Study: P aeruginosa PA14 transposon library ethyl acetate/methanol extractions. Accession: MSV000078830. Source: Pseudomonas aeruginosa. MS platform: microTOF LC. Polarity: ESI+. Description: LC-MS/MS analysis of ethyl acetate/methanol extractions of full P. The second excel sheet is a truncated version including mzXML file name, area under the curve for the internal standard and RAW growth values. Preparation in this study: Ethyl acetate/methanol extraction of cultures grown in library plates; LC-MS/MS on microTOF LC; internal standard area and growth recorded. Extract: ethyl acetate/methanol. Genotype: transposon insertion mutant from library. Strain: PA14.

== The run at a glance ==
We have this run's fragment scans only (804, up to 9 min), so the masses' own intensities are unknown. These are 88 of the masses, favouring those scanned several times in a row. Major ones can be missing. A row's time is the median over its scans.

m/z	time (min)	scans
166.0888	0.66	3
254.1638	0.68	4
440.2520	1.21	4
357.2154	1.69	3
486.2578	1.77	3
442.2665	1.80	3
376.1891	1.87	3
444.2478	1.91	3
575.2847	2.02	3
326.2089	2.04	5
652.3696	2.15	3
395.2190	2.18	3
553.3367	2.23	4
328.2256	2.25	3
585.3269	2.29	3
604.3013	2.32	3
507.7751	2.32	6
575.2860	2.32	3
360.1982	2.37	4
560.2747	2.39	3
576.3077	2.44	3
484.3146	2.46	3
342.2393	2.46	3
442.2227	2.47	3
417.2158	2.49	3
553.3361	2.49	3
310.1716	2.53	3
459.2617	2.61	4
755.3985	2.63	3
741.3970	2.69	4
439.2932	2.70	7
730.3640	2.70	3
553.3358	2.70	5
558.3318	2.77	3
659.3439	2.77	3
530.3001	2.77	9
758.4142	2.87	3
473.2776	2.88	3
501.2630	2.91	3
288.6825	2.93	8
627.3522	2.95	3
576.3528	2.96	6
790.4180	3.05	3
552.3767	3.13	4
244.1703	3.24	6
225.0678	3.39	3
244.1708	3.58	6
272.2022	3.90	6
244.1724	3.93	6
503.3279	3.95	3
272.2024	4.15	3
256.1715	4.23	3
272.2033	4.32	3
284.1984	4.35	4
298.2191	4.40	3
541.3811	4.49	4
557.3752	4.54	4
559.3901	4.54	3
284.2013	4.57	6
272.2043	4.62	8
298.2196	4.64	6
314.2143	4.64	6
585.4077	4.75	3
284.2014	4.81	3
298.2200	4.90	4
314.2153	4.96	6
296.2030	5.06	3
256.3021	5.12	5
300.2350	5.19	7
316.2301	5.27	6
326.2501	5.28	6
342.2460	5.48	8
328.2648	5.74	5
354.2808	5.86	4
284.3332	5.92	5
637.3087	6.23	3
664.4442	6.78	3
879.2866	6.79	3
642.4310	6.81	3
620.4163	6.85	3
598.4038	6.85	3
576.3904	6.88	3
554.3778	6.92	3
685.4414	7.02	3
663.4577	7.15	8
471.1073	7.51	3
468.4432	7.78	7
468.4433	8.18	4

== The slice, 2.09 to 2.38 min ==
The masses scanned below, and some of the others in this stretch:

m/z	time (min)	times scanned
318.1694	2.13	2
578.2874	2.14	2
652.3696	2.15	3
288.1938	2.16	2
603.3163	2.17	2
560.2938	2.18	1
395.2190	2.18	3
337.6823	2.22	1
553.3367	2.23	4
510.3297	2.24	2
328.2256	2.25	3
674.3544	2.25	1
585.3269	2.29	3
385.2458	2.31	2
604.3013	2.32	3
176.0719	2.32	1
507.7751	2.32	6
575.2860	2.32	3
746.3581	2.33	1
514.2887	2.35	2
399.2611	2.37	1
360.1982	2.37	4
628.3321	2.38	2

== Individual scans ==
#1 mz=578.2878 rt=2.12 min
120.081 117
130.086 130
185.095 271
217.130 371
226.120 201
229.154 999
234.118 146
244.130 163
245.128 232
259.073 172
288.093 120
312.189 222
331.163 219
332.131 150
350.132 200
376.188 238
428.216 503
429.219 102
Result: Likely formula C24H43N5O9S ([M+H]+, ion C24H44N5O9S+). A better scan would help confirm this. Estimated probability 0.77.
Assigned peaks:
245.128 C14H17N2O2+
244.130 C10H18N3O4+
229.154 C11H21N2O3+
217.130 C8H17N4O3+
130.086 C6H12NO2+
120.081 C8H10N+

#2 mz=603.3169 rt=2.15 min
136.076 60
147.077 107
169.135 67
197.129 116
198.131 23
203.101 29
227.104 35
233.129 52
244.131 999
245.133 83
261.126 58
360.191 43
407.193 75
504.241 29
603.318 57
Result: [M+H]+ of C29H42N6O8; probably CC(C)C(N)C(=O)N1CCCC1C(=O)NC(Cc1ccc(O)cc1)C(=O)N1CCCC1C(=O)NC(CCC(N)=O)C(=O)O or a near isomer. Estimated probability 0.78.
Assigned peaks:
603.318 precursor
233.129 C13H17N2O2+
197.129 C10H17N2O2+
169.135 C9H17N2O+
147.077 C5H11N2O3+
136.076 C8H10NO+

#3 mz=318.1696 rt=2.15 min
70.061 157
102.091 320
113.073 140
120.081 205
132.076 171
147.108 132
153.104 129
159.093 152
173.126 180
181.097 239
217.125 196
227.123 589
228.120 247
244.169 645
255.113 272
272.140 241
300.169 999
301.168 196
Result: Tentative composition C18H24NO4+. A better scan would help confirm this. Some main peaks are unassigned, so the spectrum may be mixed.

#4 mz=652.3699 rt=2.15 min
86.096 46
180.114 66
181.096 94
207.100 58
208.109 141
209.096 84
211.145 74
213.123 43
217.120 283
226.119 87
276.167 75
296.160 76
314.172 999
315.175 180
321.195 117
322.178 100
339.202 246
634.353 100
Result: Likely formula C30H49N7O9 ([M+H]+, ion C30H50N7O9+). Estimated probability 0.89. Likely class: Polypeptides.
Candidates for C30H49N7O9 [M+H]+, with the chance of each:
0.13 CC(C)CC(NC(=O)C1CCCN1C(=O)C(N)CCC(N)=O)C(=O)N1CCCC1C(=O)N1CCCC1C(=O)NC(C(=O)O)C(C)O (in silico)
0.87 none of these
Assigned peaks:
634.353 C30H48N7O8+ loss of H2O
276.167 C10H22N5O4+
226.119 C10H16N3O3+
213.123 C10H17N2O3+
211.145 C11H19N2O2+
209.096 C15H13O+
208.109 C10H14N3O2+
181.096 C9H13N2O2+
180.114 C9H14N3O+
86.096 C5H12N+

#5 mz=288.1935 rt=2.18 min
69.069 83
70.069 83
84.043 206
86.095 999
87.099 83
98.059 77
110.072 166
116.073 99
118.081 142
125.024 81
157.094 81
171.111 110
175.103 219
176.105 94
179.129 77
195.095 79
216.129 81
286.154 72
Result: Likely formula C13H25N3O4 ([M+H]+, ion C13H26N3O4+). A better scan would help confirm this. Estimated probability 0.83.
Candidates for C13H25N3O4 [M+H]+, with the chance of each:
0.45 Ile-Gly-Val, CCC(C)C(N)C(=O)NCC(=O)NC(C(=O)O)C(C)C
0.05 Leu-Gly-Val, CC(C)CC(N)C(=O)NCC(=O)NC(C(=O)O)C(C)C
0.50 none of these
Assigned peaks:
179.129 C8H19O4+
171.111 C8H15N2O2+
125.024 C6H5O3+
110.072 C5H8N3+
98.059 C5H8NO+
86.095 C5H12N+
84.043 C4H6NO+
69.069 C5H9+

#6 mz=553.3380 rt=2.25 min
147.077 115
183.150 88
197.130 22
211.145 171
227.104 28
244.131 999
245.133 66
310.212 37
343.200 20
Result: Tentatively CC(C)CC(N)C(=O)N1CCCC1C(=O)NC(C(=O)N1CCCC1C(=O)NC(CCC(N)=O)C(=O)O)C(C)C or a related isomer (C26H44N6O7, [M+H]+). Estimated probability 0.54.
Assigned peaks:
211.145 C11H19N2O2+
183.150 C10H19N2O+
147.077 C5H11N2O3+

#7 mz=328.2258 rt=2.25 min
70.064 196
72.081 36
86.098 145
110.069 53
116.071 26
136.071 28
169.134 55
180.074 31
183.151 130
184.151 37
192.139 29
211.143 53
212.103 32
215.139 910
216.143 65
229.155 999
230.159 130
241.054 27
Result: Tentatively CCC(C)C(NC(=O)C1CCCN1C(=O)C(N)C(C)C)C(=O)O or a related isomer (C16H29N3O4, [M+H]+). Estimated probability 0.52.
Candidates for C16H29N3O4 [M+H]+, with the chance of each:
0.32 CCC(C)C(NC(=O)C1CCCN1C(=O)C(N)C(C)C)C(=O)O
0.21 Diprotin B, CC(C)CC(NC(=O)C1CCCN1C(=O)C(N)C(C)C)C(=O)O
0.04 Ile-Pro-Val, CCC(C)C(N)C(=O)N1CCCC1C(=O)NC(C(=O)O)C(C)C
0.43 none of these
Assigned peaks:
229.155 C11H21N2O3+ loss of C5H9NO
215.139 C10H19N2O3+
211.143 C11H19N2O2+
183.151 C10H19N2O+
169.134 C9H17N2O+
86.098 C5H12N+
70.064 C4H8N+

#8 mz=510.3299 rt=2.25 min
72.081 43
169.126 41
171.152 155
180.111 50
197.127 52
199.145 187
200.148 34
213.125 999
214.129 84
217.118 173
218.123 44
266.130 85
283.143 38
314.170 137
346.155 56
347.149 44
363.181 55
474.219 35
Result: Tentatively CC(C)C(N)C(=O)NC(C(=O)NC(C(=O)N1CCCC1C(=O)N1CCCC1C(=O)O)C(C)C)C(C)C or a related isomer (C25H43N5O6, [M+H]+). Estimated probability 0.69. Likely class: Polypeptides. A better scan would help confirm this.
Assigned peaks:
363.181 C20H27O6+
314.170 C14H24N3O5+
266.130 C16H16N3O+
217.118 C9H17N2O4+
213.125 C10H17N2O3+
199.145 C10H19N2O2+
197.127 C10H17N2O2+
72.081 C4H10N+

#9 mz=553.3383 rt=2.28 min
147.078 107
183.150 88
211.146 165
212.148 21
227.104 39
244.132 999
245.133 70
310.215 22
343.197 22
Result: Tentatively CC(C)CC(N)C(=O)N1CCCC1C(=O)NC(C(=O)N1CCCC1C(=O)NC(CCC(N)=O)C(=O)O)C(C)C or a related isomer (C26H44N6O7, [M+H]+). Estimated probability 0.54.
Assigned peaks:
183.150 C10H19N2O+
147.078 C5H11N2O3+

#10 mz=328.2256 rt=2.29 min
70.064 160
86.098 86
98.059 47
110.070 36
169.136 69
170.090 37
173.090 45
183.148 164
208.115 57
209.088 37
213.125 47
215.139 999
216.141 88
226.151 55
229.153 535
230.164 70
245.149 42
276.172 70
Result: Tentatively CCC(C)C(NC(=O)C1CCCN1C(=O)C(N)C(C)C)C(=O)O or a related isomer (C16H29N3O4, [M+H]+). Estimated probability 0.52.
Assigned peaks:
276.172 C15H22N3O2+
245.149 C11H21N2O4+ loss of C5H9N
230.164 C14H20N3+
229.153 C11H21N2O3+ loss of C5H9NO
215.139 C10H19N2O3+
183.148 C10H19N2O+
173.090 C7H13N2O3+
98.059 C5H8NO+
86.098 C5H12N+
70.064 C4H8N+

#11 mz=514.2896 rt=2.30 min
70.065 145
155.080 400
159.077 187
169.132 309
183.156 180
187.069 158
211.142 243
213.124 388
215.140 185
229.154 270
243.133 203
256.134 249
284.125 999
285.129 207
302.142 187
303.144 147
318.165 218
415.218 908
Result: Tentative composition C23H40N5O8+. A better scan would help confirm this. Estimated probability 0.67.
Assigned peaks:
415.218 C18H31N4O7+ loss of C5H9NO
303.144 C14H23O7+
284.125 C12H18N3O5+
256.134 C16H18NO2+
229.154 C11H21N2O3+
215.140 C10H19N2O3+
213.124 C10H17N2O3+
159.077 C6H11N2O3+
70.065 C4H8N+

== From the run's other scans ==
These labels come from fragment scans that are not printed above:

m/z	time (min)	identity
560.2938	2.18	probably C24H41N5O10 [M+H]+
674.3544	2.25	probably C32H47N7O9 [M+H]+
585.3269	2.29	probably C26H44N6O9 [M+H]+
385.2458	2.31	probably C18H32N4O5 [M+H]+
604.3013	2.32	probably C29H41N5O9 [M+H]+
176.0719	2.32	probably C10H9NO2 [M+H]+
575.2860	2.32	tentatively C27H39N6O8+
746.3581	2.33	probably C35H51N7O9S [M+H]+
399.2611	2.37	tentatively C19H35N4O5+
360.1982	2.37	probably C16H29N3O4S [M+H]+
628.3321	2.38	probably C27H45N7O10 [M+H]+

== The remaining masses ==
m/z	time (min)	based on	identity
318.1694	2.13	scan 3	tentatively C18H24NO4+ (the spectrum may be mixed)
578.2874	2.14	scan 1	probably C24H43N5O9S [M+H]+
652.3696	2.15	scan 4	probably C30H49N7O9 [M+H]+
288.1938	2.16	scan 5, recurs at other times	probably C13H25N3O4 [M+H]+ (perhaps background, or a peak's tail)
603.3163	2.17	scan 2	likely CC(C)C(N)C(=O)N1CCCC1C(=O)NC(Cc1ccc(O)cc1)C(=O)N1CCCC1C(=O)NC(CCC(N)=O)C(=O)O or an isomer, C29H42N6O8 [M+H]+
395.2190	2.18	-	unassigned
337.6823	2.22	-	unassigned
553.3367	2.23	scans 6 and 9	tentatively CC(C)CC(N)C(=O)N1CCCC1C(=O)NC(C(=O)N1CCCC1C(=O)NC(CCC(N)=O)C(=O)O)C(C)C or an isomer, C26H44N6O7 [M+H]+
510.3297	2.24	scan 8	tentatively CC(C)C(N)C(=O)NC(C(=O)NC(C(=O)N1CCCC1C(=O)N1CCCC1C(=O)O)C(C)C)C(C)C or an isomer, C25H43N5O6 [M+H]+
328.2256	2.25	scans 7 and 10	tentatively CCC(C)C(NC(=O)C1CCCN1C(=O)C(N)C(C)C)C(=O)O or an isomer, C16H29N3O4 [M+H]+
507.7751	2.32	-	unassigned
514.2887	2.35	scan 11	tentatively C23H40N5O8+